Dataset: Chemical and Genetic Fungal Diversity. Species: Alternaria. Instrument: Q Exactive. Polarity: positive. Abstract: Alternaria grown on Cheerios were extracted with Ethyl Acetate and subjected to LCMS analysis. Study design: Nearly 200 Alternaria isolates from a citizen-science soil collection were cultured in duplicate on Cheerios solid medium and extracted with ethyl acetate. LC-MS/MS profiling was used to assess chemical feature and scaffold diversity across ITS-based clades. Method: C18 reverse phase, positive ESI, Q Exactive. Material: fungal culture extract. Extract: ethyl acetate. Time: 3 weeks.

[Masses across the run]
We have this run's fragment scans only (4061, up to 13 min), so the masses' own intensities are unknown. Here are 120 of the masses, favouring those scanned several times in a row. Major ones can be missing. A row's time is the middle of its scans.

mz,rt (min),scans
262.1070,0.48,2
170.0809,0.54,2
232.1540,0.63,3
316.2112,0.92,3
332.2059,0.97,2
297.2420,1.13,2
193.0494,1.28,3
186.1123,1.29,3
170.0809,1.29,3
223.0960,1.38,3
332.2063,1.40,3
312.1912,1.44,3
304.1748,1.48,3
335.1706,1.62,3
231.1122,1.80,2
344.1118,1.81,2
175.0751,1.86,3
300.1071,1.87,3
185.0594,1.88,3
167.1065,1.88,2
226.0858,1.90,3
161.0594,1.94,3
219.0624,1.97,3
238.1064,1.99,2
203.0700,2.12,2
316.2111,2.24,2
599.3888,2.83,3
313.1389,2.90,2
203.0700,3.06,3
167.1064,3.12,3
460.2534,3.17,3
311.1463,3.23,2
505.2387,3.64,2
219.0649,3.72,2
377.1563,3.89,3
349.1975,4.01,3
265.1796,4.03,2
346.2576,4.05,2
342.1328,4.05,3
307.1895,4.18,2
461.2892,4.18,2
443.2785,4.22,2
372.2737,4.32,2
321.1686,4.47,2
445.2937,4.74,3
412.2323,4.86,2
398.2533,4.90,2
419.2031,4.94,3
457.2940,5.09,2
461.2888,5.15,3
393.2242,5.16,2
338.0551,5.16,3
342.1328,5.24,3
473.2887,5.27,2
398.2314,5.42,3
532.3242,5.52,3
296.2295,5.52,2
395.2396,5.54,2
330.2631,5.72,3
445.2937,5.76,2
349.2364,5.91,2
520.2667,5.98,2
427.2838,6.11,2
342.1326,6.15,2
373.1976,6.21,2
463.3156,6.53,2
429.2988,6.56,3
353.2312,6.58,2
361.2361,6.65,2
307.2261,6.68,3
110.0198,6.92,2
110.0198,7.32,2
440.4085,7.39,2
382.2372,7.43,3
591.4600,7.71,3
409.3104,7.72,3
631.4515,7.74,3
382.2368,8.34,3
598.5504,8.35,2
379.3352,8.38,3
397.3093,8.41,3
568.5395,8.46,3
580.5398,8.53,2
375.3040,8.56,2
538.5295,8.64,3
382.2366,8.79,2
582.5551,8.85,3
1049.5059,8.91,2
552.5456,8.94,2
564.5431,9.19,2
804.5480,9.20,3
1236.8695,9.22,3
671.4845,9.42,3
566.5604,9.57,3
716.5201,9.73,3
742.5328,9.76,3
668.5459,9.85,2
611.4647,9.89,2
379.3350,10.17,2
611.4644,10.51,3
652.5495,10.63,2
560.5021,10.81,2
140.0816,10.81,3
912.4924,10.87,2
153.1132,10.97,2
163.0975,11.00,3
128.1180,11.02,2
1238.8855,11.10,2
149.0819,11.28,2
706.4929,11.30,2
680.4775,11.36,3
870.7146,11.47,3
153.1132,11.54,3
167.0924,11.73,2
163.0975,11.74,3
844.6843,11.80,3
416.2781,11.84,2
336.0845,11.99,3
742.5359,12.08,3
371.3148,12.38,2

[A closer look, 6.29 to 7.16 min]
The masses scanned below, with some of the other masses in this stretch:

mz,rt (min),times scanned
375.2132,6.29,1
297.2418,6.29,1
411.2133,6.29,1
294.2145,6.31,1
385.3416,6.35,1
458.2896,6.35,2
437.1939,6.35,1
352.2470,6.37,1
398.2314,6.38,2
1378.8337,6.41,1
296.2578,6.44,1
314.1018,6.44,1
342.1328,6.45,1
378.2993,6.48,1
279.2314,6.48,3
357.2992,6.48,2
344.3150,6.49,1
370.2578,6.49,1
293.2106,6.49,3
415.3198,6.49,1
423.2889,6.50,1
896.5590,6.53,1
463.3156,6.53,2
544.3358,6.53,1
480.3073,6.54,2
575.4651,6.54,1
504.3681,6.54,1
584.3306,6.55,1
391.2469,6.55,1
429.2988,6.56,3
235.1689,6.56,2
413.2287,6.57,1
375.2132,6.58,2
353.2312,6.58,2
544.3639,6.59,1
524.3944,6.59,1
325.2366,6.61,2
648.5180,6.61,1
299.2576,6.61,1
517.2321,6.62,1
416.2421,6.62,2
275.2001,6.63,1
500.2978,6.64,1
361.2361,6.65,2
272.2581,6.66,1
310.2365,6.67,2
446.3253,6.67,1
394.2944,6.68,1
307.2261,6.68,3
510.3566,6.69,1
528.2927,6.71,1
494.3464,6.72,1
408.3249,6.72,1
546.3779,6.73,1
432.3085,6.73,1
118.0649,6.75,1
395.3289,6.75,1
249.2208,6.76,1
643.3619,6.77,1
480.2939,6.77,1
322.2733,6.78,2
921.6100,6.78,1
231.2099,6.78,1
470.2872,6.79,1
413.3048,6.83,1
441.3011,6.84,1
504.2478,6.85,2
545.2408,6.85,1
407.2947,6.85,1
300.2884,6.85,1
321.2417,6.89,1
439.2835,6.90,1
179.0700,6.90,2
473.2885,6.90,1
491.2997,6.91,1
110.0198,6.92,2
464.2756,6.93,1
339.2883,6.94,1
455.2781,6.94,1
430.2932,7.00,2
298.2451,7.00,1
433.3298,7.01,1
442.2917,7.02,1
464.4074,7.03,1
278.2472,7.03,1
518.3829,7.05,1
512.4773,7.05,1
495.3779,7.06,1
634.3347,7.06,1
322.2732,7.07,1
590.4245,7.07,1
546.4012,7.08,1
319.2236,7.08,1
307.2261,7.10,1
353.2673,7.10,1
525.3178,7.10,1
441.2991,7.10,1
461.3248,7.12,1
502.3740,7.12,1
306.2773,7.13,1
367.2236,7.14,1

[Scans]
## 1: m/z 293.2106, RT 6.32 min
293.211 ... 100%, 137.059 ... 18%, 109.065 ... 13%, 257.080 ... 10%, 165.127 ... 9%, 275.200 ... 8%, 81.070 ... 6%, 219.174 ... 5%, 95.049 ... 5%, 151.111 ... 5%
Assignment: A weak lead: FA 18:4;O, C18H28O3, [M+H]+. Confidence 0.50.
Peak formulas, by exact mass:
m/z 81.070 C6H9+
m/z 95.049 C6H7O+ (C12H22O2 lost)
m/z 109.065 C7H9O+ (C11H20O2 lost)
m/z 137.059 C8H9O2+ (C10H20O lost)
m/z 151.111 C10H15O+ (C8H14O2 lost)
m/z 165.127 C11H17O+ (C7H12O2 lost)
m/z 219.174 C15H23O+ (C3H6O2 lost)
m/z 275.200 C18H27O2+ (H2O lost)
m/z 293.211 C18H29O3+ precursor

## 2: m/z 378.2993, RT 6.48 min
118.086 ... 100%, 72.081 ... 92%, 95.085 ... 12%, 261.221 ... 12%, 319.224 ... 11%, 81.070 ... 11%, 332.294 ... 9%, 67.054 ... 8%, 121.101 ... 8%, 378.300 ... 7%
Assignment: The ion is C23H40NO3+. Confidence 1.00.
Peak formulas, by exact mass:
m/z 67.054 C5H7+
m/z 72.081 C4H10N+
m/z 81.070 C6H9+
m/z 95.085 C7H11+
m/z 118.086 C5H12NO2+
m/z 261.221 C18H29O+ (C5H11NO2 lost)
m/z 332.294 C22H38NO+ (CH2O2 lost)
m/z 378.300 C23H40NO3+ precursor

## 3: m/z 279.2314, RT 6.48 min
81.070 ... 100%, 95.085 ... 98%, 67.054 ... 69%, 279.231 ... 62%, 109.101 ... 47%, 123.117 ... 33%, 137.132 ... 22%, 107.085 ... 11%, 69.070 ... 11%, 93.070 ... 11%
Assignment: The ion is C18H31O2+. Confidence 1.00.
Peak formulas, by exact mass:
m/z 67.054 C5H7+
m/z 69.070 C5H9+
m/z 81.070 C6H9+ (C12H22O2 lost)
m/z 93.070 C7H9+ (C11H22O2 lost)
m/z 95.085 C7H11+ (C11H20O2 lost)
m/z 107.085 C8H11+ (C10H20O2 lost)
m/z 109.101 C8H13+ (C10H18O2 lost)
m/z 123.117 C9H15+ (C9H16O2 lost)
m/z 137.132 C10H17+ (C8H14O2 lost)
m/z 279.231 C18H31O2+ precursor

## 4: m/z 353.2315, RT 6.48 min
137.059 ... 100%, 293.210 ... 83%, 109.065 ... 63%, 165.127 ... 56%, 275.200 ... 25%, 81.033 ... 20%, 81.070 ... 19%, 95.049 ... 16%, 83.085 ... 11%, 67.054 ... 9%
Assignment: Ion C20H33O5+, likely [M+H]+ of C20H32O5; structure open. Confidence 0.84.
Peak formulas, by exact mass:
m/z 67.054 C5H7+
m/z 81.033 C5H5O+
m/z 81.070 C6H9+
m/z 83.085 C6H11+
m/z 95.049 C6H7O+
m/z 109.065 C7H9O+
m/z 137.059 C8H9O2+
m/z 165.127 C11H17O+ (C9H16O4 lost)
m/z 275.200 C18H27O2+ (C2H6O3 lost)
m/z 293.210 C18H29O3+ (C2H4O2 lost)

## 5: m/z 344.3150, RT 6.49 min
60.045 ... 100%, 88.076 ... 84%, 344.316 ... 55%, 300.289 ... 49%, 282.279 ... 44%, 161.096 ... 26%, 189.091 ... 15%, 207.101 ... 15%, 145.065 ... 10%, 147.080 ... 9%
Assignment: The ion is C20H42NO3+. Confidence 0.98.
Peak formulas, by exact mass:
m/z 60.045 C2H6NO+
m/z 88.076 C4H10NO+
m/z 282.279 C18H36NO+ (C2H6O2 lost)
m/z 300.289 C18H38NO2+ (C2H4O lost)
m/z 344.316 C20H42NO3+ precursor
Candidates for C20H41NO3 [M+H]+, with the chance of each:
4-(hydroxymethyl)-2-methyl-6-tetradecyl-1,3-oxazinan-5-ol, CCCCCCCCCCCCCCC1OC(C)NC(CO)C1O 0.39
other 0.61

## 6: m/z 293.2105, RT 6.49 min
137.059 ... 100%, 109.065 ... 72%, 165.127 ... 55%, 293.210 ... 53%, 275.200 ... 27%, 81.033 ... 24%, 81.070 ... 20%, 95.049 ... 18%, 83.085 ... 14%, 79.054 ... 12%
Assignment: The ion is C18H29O3+. Confidence 0.99.
Peak formulas, by exact mass:
m/z 79.054 C6H7+
m/z 81.033 C5H5O+
m/z 81.070 C6H9+
m/z 83.085 C6H11+
m/z 95.049 C6H7O+ (C12H22O2 lost)
m/z 109.065 C7H9O+ (C11H20O2 lost)
m/z 137.059 C8H9O2+ (C10H20O lost)
m/z 165.127 C11H17O+ (C7H12O2 lost)
m/z 275.200 C18H27O2+ (H2O lost)
m/z 293.210 C18H29O3+ precursor

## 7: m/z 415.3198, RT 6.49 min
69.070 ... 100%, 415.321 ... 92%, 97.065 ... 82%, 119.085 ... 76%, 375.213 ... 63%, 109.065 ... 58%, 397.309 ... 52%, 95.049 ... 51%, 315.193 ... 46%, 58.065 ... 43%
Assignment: The ion is C27H43O3+. Confidence 1.00.
Peak formulas, by exact mass:
m/z 69.070 C5H9+
m/z 95.049 C6H7O+
m/z 97.065 C6H9O+
m/z 109.065 C7H9O+
m/z 119.085 C9H11+
m/z 397.309 C27H41O2+ (H2O lost)
m/z 415.321 C27H43O3+ precursor

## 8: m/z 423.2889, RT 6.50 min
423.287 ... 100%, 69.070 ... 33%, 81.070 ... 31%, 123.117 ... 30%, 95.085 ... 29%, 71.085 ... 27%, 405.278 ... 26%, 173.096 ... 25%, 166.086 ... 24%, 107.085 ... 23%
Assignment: Neutral losses: H2O to 405.278. By mass alone: 123.117 C9H15+, 107.085 C8H11+, 95.085 C7H11+, 81.070 C6H9+, 71.085 C5H11+, 69.070 C5H9+. No confident formula. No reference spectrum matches.

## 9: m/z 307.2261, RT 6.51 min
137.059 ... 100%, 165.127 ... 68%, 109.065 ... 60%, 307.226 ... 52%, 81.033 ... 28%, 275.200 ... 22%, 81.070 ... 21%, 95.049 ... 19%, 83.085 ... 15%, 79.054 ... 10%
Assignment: The ion is C19H31O3+. Confidence 1.00.
Peak formulas, by exact mass:
m/z 79.054 C6H7+
m/z 81.033 C5H5O+
m/z 81.070 C6H9+
m/z 83.085 C6H11+
m/z 95.049 C6H7O+
m/z 109.065 C7H9O+ (C12H22O2 lost)
m/z 137.059 C8H9O2+ (C11H22O lost)
m/z 165.127 C11H17O+ (C8H14O2 lost)
m/z 275.200 C18H27O2+ (CH4O lost)
m/z 307.226 C19H31O3+ precursor

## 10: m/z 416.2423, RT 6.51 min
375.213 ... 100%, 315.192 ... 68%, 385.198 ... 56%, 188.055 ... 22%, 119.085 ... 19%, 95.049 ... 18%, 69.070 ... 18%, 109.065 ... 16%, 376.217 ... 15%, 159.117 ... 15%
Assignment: Best ion formula, uncertain: C24H34NO5+.

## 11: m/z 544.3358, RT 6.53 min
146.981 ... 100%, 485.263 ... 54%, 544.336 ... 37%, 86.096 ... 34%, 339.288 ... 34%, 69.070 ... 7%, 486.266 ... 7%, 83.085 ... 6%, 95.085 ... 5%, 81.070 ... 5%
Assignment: The ion is C26H52NNaO7P+. Confidence 0.99.
Peak formulas, by exact mass:
m/z 69.070 C5H9+
m/z 81.070 C6H9+
m/z 83.085 C6H11+
m/z 86.096 C5H12N+
m/z 95.085 C7H11+
m/z 146.981 C2H5NaO4P+
m/z 339.288 C21H39O3+
m/z 485.263 C23H43NaO7P+ (C3H9N lost)
m/z 544.336 C26H52NNaO7P+ precursor

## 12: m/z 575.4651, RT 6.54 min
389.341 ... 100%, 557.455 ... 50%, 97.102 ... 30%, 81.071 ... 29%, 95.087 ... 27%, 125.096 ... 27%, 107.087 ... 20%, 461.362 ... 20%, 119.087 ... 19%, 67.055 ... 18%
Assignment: Best ion formula, uncertain: C36H63O5+. Another ion of the same compound would help confirm this. Confidence 0.60.
Peak formulas, by exact mass:
m/z 125.096 C8H13O+
m/z 389.341 C26H45O2+ (C10H18O3 lost)
m/z 461.362 C29H49O4+ (C7H14O lost)
m/z 557.455 C36H61O4+ (H2O lost)

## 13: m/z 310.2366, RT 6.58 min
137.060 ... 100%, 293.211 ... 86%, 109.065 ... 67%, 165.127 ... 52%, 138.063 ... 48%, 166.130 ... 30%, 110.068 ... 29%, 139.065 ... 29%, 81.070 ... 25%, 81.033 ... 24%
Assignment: Ion C18H32NO3+, likely [M+NH4]+ of C18H28O3; structure open. Confidence 0.88.
Peak formulas, by exact mass:
m/z 81.033 C5H5O+
m/z 81.070 C6H9+
m/z 109.065 C7H9O+
m/z 137.060 C8H9O2+ (C10H23NO lost)
m/z 165.127 C11H17O+ (C7H15NO2 lost)
m/z 293.211 C18H29O3+ (NH3 lost)

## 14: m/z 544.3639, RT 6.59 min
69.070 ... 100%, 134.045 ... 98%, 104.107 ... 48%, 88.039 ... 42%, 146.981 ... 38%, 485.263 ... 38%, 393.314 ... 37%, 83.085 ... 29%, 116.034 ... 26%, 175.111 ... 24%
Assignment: By mass alone: 116.034 C4H6NO3+, 104.107 C5H14NO+, 88.039 C3H6NO2+, 83.085 C6H11+, 69.070 C5H9+. Often a marker: 104.107 (choline); isomers are possible. Candidate ion formulas, none certain: C32H50NO6+, score 0.19. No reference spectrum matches.

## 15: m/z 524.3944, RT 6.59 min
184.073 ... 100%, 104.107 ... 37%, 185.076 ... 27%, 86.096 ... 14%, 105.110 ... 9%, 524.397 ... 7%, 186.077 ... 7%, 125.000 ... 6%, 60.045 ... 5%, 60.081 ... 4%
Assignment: By mass alone: 104.107 C5H14NO+, 86.096 C5H12N+. Often a marker: 104.107 (choline); isomers are possible. No confident formula. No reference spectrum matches.

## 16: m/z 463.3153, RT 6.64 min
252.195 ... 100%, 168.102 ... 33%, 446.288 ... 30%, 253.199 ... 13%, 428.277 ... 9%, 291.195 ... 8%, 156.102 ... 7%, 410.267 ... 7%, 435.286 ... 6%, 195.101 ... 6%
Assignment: Ion C26H43N2O5+, likely [M+NH4]+ of C26H39NO5; structure open. Confidence 0.98.
Peak formulas, by exact mass:
m/z 156.102 C8H14NO2+
m/z 168.102 C9H14NO2+
m/z 195.101 C11H15O3+
m/z 252.195 C15H26NO2+
m/z 291.195 C18H27O3+ (C8H16N2O2 lost)
m/z 410.267 C26H36NO3+ (2 H2O + NH3 lost)
m/z 428.277 C26H38NO4+ (H2O + NH3 lost)
m/z 435.286 C24H39N2O5+ (C2H4 lost)
m/z 446.288 C26H40NO5+ (NH3 lost)

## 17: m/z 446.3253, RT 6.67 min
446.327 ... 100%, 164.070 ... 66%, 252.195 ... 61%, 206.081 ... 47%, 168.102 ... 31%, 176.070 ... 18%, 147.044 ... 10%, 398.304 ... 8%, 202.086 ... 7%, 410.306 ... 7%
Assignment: Best ion formula, uncertain: C27H44NO4+. Confidence 0.76.
Peak formulas, by exact mass:
m/z 147.044 C9H7O2+
m/z 164.070 C9H10NO2+
m/z 168.102 C9H14NO2+
m/z 176.070 C10H10NO2+
m/z 202.086 C12H12NO2+
m/z 206.081 C11H12NO3+
m/z 252.195 C15H26NO2+ (C12H18O2 lost)
m/z 398.304 C26H40NO2+ (CH4O2 lost)
m/z 410.306 C27H40NO2+ (2 H2O lost)
m/z 446.327 C27H44NO4+ precursor

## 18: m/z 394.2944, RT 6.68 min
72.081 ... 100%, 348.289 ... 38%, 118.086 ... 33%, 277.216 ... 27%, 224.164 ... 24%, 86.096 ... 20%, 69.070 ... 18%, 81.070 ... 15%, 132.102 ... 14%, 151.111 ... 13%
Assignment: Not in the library, but it fragments like FA 14:2 amide of valine offset by +70.0419 = +C4H6O. Likely C23H39NO4, observed as [M+H]+. Treat the relationship as a lead only.
Peak formulas, by exact mass:
m/z 69.070 C5H9+
m/z 72.081 C4H10N+
m/z 81.070 C6H9+
m/z 86.096 C5H12N+
m/z 118.086 C5H12NO2+
m/z 132.102 C6H14NO2+
m/z 151.111 C10H15O+
m/z 277.216 C18H29O2+ (C5H11NO2 lost)
m/z 348.289 C22H38NO2+ (CH2O2 lost)

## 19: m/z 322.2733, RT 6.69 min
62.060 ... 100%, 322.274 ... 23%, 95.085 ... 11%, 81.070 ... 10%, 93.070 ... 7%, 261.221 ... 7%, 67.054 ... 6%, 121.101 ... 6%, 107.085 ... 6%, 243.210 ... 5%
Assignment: A weak lead: NAE 18:3, C20H35NO2, [M+H]+. Confidence 0.98.
Peak formulas, by exact mass:
m/z 62.060 C2H8NO+
m/z 67.054 C5H7+
m/z 81.070 C6H9+
m/z 93.070 C7H9+
m/z 95.085 C7H11+
m/z 107.085 C8H11+
m/z 243.210 C18H27+
m/z 261.221 C18H29O+ (C2H7NO lost)
m/z 322.274 C20H36NO2+ precursor

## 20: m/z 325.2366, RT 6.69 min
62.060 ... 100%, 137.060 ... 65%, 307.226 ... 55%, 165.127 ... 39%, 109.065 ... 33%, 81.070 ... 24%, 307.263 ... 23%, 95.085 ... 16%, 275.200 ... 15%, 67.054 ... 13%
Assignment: Ion C19H33O4+, likely [M+H]+ of C19H32O4; structure open. Confidence 0.93.
Peak formulas, by exact mass:
m/z 67.054 C5H7+
m/z 81.070 C6H9+
m/z 95.085 C7H11+
m/z 109.065 C7H9O+
m/z 137.060 C8H9O2+ (C11H24O2 lost)
m/z 165.127 C11H17O+ (C8H16O3 lost)
m/z 275.200 C18H27O2+
m/z 307.226 C19H31O3+ (H2O lost)

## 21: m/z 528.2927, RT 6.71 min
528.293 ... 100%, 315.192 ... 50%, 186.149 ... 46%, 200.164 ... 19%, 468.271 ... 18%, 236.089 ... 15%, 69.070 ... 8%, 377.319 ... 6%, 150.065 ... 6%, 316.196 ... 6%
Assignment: Ion C28H43NNaO7+, likely [M+Na]+ of C28H43NO7; structure open. Confidence 0.99.
Peak formulas, by exact mass:
m/z 69.070 C5H9+
m/z 186.149 C10H20NO2+
m/z 200.164 C11H22NO2+
m/z 236.089 C10H15NNaO4+
m/z 315.192 C18H28NaO3+
m/z 468.271 C26H39NNaO5+ (C2H4O2 lost)
m/z 528.293 C28H43NNaO7+ precursor
Candidates for C28H43NO7 [M+Na]+, with the chance of each:
CC(=O)OC(C)C=CC(=O)NC1CC(C)C(CC=C(C)C=CC2OC(C)(C)CC3(CO3)C2O)OC1C 0.13
other 0.87

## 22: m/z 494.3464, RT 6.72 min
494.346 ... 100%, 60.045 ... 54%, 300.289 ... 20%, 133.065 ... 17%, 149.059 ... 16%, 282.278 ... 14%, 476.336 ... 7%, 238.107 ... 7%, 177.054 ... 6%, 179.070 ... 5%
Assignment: Ion C28H48NO6+, likely [M+H]+ of C28H47NO6; structure open. Confidence 0.83.
Peak formulas, by exact mass:
m/z 60.045 C2H6NO+
m/z 133.065 C9H9O+
m/z 149.059 C9H9O2+
m/z 177.054 C10H9O3+
m/z 179.070 C10H11O3+
m/z 238.107 C12H16NO4+
m/z 282.278 C18H36NO+
m/z 300.289 C18H38NO2+ (C10H10O4 lost)
m/z 476.336 C28H46NO5+ (H2O lost)
m/z 494.346 C28H48NO6+ precursor
Candidates for C28H47NO6 [M+H]+, with the chance of each:
CCCCCCCCCCCCCCC(O)C(O)C(CO)NC(=O)C=Cc1ccc(O)c(OC)c1 0.21
other 0.79

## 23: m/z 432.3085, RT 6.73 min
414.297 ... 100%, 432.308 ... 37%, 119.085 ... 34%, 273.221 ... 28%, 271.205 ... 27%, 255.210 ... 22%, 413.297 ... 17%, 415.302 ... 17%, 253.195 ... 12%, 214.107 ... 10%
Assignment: Neutral losses: H2O to 414.297. By mass alone: 119.085 C9H11+. No confident formula. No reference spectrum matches.

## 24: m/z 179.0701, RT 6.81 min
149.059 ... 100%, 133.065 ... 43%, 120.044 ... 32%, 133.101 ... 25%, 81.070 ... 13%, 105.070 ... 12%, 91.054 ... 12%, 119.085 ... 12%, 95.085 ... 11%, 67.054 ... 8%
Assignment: Ion C10H11O3+, likely [M+H]+ of C10H10O3; structure open. Confidence 0.84.
Peak formulas, by exact mass:
m/z 67.054 C5H7+ (C5H4O3 lost)
m/z 81.070 C6H9+ (C4H2O3 lost)
m/z 91.054 C7H7+ (C3H4O3 lost)
m/z 95.085 C7H11+ (C3O3 lost)
m/z 105.070 C8H9+ (C2H2O3 lost)
m/z 133.065 C9H9O+ (CH2O2 lost)
m/z 149.059 C9H9O2+ (CH2O lost)

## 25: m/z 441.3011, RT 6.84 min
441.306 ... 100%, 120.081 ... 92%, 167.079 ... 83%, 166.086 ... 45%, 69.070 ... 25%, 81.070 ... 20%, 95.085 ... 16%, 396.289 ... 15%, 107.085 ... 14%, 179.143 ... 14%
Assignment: By mass alone: 120.081 C8H10N+, 107.085 C8H11+, 95.085 C7H11+, 81.070 C6H9+, 69.070 C5H9+. Often a marker: 120.081 (phenylalanine immonium); isomers are possible. No confident formula. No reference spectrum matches.

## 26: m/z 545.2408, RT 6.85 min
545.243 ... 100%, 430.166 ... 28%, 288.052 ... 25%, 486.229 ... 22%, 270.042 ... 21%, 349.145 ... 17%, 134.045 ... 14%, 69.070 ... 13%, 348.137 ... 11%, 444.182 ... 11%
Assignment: By mass alone: 69.070 C5H9+. No confident formula. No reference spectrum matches.

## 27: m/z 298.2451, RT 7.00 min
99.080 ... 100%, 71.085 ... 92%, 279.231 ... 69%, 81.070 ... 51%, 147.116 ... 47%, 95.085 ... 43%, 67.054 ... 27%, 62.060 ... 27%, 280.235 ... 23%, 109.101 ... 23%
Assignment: The ion is C18H33O3+. What was isolated is the M+1 isotope of that ion. Confidence 0.98.

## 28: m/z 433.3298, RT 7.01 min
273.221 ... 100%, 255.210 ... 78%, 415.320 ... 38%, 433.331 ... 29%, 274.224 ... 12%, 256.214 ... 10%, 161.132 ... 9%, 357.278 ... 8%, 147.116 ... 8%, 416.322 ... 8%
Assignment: [M+H]+ of C27H44O4; a weak lead is Barbourgenin, CC1C2C(CC3C4CCC5CC(O)CCC5(C)C4CCC32C)OC12CCC(CO)CO2 or something close to it. Confidence 0.50.
Peak formulas, by exact mass:
m/z 147.116 C11H15+
m/z 161.132 C12H17+
m/z 255.210 C19H27+ (C8H18O4 lost)
m/z 273.221 C19H29O+ (C8H16O3 lost)
m/z 357.278 C24H37O2+ (C3H8O2 lost)
m/z 415.320 C27H43O3+ (H2O lost)
m/z 433.331 C27H45O4+ precursor

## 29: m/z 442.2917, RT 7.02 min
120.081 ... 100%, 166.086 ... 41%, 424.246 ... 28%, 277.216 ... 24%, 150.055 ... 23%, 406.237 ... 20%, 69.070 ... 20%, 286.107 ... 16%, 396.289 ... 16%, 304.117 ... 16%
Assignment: By mass alone: 166.086 C9H12NO2+, 120.081 C8H10N+, 69.070 C5H9+. Often a marker: 120.081 (phenylalanine immonium); isomers are possible. Candidate ion formulas, none certain: C20H45NO7P+, score 0.11. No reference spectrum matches.

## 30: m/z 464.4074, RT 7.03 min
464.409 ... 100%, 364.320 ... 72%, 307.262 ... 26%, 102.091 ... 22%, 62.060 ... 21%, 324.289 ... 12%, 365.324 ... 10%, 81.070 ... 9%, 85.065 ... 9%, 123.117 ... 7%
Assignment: Ion C29H54NO3+, likely [M+H]+ of C29H53NO3; structure open. Confidence 0.82.
Peak formulas, by exact mass:
m/z 62.060 C2H8NO+
m/z 81.070 C6H9+
m/z 85.065 C5H9O+
m/z 102.091 C5H12NO+
m/z 123.117 C9H15+
m/z 307.262 C20H35O2+ (C9H19NO lost)
m/z 324.289 C20H38NO2+ (C9H16O lost)
m/z 364.320 C23H42NO2+ (C6H12O lost)
m/z 464.409 C29H54NO3+ precursor
Candidates for C29H53NO3 [M+H]+, with the chance of each:
CCCCCC=CCC=CCCCCCCCC(=O)OCCN1C(C)(C)CC(O)CC1(C)C (in silico) 0.20
other 0.80

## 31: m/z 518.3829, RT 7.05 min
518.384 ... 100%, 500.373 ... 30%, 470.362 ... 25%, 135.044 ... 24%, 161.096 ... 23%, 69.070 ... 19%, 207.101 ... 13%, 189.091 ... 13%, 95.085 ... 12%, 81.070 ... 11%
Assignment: The ion is C31H52NO5+. Confidence 0.90.
Peak formulas, by exact mass:
m/z 69.070 C5H9+
m/z 81.070 C6H9+
m/z 95.085 C7H11+
m/z 135.044 C8H7O2+
m/z 161.096 C11H13O+
m/z 189.091 C12H13O2+
m/z 207.101 C12H15O3+
m/z 470.362 C30H48NO3+ (CH4O2 lost)
m/z 500.373 C31H50NO4+ (H2O lost)
m/z 518.384 C31H52NO5+ precursor

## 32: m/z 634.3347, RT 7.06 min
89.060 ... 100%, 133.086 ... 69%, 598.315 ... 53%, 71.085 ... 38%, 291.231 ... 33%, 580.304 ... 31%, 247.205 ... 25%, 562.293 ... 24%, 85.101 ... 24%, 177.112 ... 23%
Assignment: Neutral losses: 2 H2O to 598.315, 3 H2O to 580.304. By mass alone: 133.086 C6H13O3+, 89.060 C4H9O2+, 85.101 C6H13+, 71.085 C5H11+. Often a marker: 133.086 (polyethylene glycol unit), 89.060 (polyethylene glycol unit); isomers are possible. Candidate ion formulas, none certain: C37H48NO8+, score 0.37. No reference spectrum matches.

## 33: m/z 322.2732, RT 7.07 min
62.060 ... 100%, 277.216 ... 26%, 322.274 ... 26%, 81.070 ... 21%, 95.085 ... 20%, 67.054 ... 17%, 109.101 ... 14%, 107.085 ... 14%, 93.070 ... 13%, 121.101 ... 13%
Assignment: A weak lead: NAE 18:3, C20H35NO2, [M+H]+. Confidence 0.95.
Peak formulas, by exact mass:
m/z 62.060 C2H8NO+
m/z 67.054 C5H7+
m/z 81.070 C6H9+
m/z 93.070 C7H9+
m/z 95.085 C7H11+
m/z 107.085 C8H11+
m/z 109.101 C8H13+
m/z 277.216 C18H29O2+ (C2H7N lost)
m/z 322.274 C20H36NO2+ precursor

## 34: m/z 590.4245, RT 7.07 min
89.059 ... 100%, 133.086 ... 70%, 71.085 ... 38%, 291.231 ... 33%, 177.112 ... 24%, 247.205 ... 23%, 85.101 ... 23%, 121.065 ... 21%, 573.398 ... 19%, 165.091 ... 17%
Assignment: [M+NH4]+ of C31H56O9; a weak lead is CCCCCCCCCc1ccc(OCCOCCOCCOCCOCCOCCOCCOCCO)cc1 or something close to it. Confidence 0.52. Class: Phenol ethers.
Peak formulas, by exact mass:
m/z 71.085 C5H11+
m/z 85.101 C6H13+
m/z 121.065 C8H9O+
m/z 165.091 C10H13O2+
m/z 247.205 C17H27O+
m/z 291.231 C19H31O2+
m/z 573.398 C31H57O9+ (NH3 lost)
Candidates for C31H56O9 [M+NH4]+, with the chance of each:
CCCCCCCCCc1ccc(OCCOCCOCCOCCOCCOCCOCCOCCO)cc1 0.30
CCCCCCC(C)(C)c1ccc(OCCOCCOCCOCCOCCOCCOCCOCCO)cc1 0.20
other 0.50

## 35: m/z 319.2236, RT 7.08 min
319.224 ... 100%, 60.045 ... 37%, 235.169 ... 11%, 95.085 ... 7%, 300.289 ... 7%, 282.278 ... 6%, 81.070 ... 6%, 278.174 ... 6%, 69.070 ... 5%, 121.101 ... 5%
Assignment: Best ion formula, uncertain: C18H32NaO3+. A better scan would help confirm this.

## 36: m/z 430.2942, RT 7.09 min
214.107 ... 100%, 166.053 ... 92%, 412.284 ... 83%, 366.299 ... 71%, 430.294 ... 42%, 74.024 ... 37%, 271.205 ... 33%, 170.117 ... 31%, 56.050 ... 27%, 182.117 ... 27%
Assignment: Likely CCC(C)c1c(O)c(C(=O)C2C3C(C)CC(C)CC3C=CC2C2(C)OC2C)c(O)n1C or a close isomer (C26H39NO4, [M+H]+). Confidence 0.77.
Peak formulas, by exact mass:
m/z 56.050 C3H6N+
m/z 74.024 C2H4NO2+
m/z 170.117 C9H16NO2+
m/z 182.117 C10H16NO2+
m/z 214.107 C10H16NO4+
m/z 271.205 C19H27O+ (C7H13NO3 lost)
m/z 412.284 C26H38NO3+ (H2O lost)
m/z 430.294 C26H40NO4+ precursor
Candidates for C26H39NO4 [M+H]+, with the chance of each:
CCC(C)c1c(O)c(C(=O)C2C3C(C)CC(C)CC3C=CC2C2(C)OC2C)c(O)n1C 0.37
other 0.63

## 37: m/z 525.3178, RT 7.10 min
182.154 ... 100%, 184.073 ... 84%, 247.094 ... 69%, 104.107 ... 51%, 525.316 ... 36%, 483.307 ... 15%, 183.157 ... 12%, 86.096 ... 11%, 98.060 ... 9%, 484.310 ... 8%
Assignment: Neutral losses: C2H2O to 483.307. By mass alone: 104.107 C5H14NO+, 98.060 C5H8NO+, 86.096 C5H12N+. Often a marker: 104.107 (choline); isomers are possible. No confident formula. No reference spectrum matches.

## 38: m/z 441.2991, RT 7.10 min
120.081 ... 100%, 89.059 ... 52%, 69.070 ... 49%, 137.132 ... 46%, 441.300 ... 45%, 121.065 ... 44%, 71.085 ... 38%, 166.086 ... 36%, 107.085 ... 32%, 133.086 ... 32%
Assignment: By mass alone: 137.132 C10H17+, 133.086 C6H13O3+, 121.065 C8H9O+, 120.081 C8H10N+, 107.085 C8H11+, 89.059 C4H9O2+, 71.085 C5H11+, 69.070 C5H9+. Often a marker: 133.086 (polyethylene glycol unit), 120.081 (phenylalanine immonium), 89.059 (polyethylene glycol unit); isomers are possible. No confident formula. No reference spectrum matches.

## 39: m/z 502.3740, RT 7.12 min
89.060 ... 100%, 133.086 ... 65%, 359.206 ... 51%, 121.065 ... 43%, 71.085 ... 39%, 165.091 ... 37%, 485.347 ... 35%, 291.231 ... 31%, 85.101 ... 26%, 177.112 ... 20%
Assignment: Ion C27H52NO7+, likely [M+NH4]+ of C27H48O7; structure open. Confidence 0.97.
Peak formulas, by exact mass:
m/z 71.085 C5H11+
m/z 85.101 C6H13+
m/z 121.065 C8H9O+
m/z 165.091 C10H13O2+
m/z 359.206 C18H31O7+ (C9H21N lost)
m/z 485.347 C27H49O7+ (NH3 lost)
Candidates for C27H48O7 [M+NH4]+, with the chance of each:
CCCCCCC(C)(C)c1ccc(OCCOCCOCCOCCOCCOCCO)cc1 0.21
CCCCCCCCCc1ccc(OCCOCCOCCOCCOCCOCCO)cc1 0.14
other 0.65

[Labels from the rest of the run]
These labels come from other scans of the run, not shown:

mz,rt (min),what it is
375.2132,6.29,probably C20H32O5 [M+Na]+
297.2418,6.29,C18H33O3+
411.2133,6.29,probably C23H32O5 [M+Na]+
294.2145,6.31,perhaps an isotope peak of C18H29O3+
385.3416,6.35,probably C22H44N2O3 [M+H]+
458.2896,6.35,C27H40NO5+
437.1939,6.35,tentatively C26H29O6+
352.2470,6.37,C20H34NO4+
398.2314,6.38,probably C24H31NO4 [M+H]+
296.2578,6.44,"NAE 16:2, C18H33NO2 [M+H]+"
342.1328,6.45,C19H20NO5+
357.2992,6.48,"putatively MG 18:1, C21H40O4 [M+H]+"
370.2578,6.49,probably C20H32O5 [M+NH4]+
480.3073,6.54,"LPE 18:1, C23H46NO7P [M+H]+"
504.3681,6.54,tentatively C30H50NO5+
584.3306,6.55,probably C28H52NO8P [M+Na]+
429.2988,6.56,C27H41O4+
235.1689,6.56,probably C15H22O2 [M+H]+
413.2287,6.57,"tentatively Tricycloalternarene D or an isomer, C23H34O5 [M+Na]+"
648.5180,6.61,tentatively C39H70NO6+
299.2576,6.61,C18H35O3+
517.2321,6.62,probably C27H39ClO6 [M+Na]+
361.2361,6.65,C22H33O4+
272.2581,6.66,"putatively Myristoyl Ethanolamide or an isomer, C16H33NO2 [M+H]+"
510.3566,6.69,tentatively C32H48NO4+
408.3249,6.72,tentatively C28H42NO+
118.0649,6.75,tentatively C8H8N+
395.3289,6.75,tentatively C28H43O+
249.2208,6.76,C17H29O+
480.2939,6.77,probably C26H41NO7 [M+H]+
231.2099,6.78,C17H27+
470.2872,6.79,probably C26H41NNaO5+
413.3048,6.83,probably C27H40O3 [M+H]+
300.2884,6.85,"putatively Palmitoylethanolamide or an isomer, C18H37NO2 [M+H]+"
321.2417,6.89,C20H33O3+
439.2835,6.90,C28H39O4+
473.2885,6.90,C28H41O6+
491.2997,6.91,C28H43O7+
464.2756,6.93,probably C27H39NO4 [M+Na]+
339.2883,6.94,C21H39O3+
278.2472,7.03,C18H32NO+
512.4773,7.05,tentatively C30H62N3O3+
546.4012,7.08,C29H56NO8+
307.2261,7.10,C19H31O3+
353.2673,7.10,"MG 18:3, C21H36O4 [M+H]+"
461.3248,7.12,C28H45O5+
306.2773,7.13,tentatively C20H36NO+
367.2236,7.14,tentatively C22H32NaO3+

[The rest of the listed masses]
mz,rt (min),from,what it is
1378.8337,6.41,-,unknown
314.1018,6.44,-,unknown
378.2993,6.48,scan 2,C23H40NO3+
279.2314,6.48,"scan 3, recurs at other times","C18H31O2+ (perhaps background, or a peak's tail)"
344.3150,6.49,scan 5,C20H42NO3+
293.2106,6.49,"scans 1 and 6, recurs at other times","tentatively FA 18:4;O, C18H28O3 [M+H]+ (perhaps background, or a peak's tail)"
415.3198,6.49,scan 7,C27H43O3+
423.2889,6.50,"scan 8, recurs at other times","unknown (perhaps background, or a peak's tail)"
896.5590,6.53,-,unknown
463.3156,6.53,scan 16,probably C26H39NO5 [M+NH4]+
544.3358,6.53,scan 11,C26H52NNaO7P+
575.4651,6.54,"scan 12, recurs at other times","tentatively C36H63O5+ (perhaps background, or a peak's tail)"
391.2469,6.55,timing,probably [M+H]+ of the molecule that gives 413.2287 (tentatively Tricycloalternarene D or an isomer)
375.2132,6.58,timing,probably [M+Na]+ of the molecule that gives 353.2312 (C20H32O5)
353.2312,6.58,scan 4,probably C20H32O5 [M+H]+
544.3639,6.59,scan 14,unknown
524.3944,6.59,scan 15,unknown
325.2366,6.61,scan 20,probably C19H32O4 [M+H]+
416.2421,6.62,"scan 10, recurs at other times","tentatively C24H34NO5+ (perhaps background, or a peak's tail)"
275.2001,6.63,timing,probably [M+H-H2O]+ of the molecule that gives 310.2365 (C18H28O3)
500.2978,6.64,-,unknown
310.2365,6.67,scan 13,probably C18H28O3 [M+NH4]+
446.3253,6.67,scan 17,tentatively C27H44NO4+
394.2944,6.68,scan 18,probably C23H39NO4 [M+H]+
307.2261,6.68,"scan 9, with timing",probably [M+H-H2O]+ of the molecule that gives 325.2366 (C19H32O4)
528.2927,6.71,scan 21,probably C28H43NO7 [M+Na]+
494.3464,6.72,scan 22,probably C28H47NO6 [M+H]+
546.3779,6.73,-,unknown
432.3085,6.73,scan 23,unknown
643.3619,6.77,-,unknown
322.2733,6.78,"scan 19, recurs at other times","tentatively NAE 18:3, C20H35NO2 [M+H]+ (perhaps background, or a peak's tail)"
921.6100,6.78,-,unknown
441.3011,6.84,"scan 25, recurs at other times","unknown (perhaps background, or a peak's tail)"
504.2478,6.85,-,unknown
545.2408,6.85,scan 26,unknown
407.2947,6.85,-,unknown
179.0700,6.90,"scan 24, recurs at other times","probably C10H10O3 [M+H]+ (perhaps background, or a peak's tail)"
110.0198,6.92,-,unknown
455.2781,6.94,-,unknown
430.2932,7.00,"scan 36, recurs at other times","likely CCC(C)c1c(O)c(C(=O)C2C3C(C)CC(C)CC3C=CC2C2(C)OC2C)c(O)n1C or an isomer, C26H39NO4 [M+H]+ (perhaps background, or a peak's tail)"
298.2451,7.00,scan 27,perhaps an isotope peak of C18H33O3+
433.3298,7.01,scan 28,"tentatively Barbourgenin or an isomer, C27H44O4 [M+H]+"
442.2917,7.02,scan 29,unknown
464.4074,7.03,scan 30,probably C29H53NO3 [M+H]+
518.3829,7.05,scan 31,C31H52NO5+
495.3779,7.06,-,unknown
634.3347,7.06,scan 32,unknown
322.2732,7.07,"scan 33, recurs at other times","tentatively NAE 18:3, C20H35NO2 [M+H]+ (perhaps background, or a peak's tail)"
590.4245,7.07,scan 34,"tentatively CCCCCCCCCc1ccc(OCCOCCOCCOCCOCCOCCOCCOCCO)cc1 or an isomer, C31H56O9 [M+NH4]+, usually a lab contaminant"
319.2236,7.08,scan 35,tentatively C18H32NaO3+
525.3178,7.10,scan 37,unknown
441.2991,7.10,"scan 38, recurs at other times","unknown (perhaps background, or a peak's tail)"
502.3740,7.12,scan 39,probably C27H48O7 [M+NH4]+

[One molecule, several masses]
- At 6.57 min, 2 masses probably come from one molecule, tentatively Tricycloalternarene D or an isomer (C23H34O5): 413.2287 [M+Na]+ and 391.2469 [M+H]+.
- At 6.58 min, 2 masses probably come from one molecule, C20H32O5: 353.2312 [M+H]+ and 375.2132 [M+Na]+.
- At 6.61 min, 2 masses probably come from one molecule, C19H32O4: 325.2366 [M+H]+ and 307.2261 [M+H-H2O]+.
- At 6.67 min, 2 masses probably come from one molecule, C18H28O3: 310.2365 [M+NH4]+ and 275.2001 [M+H-H2O]+.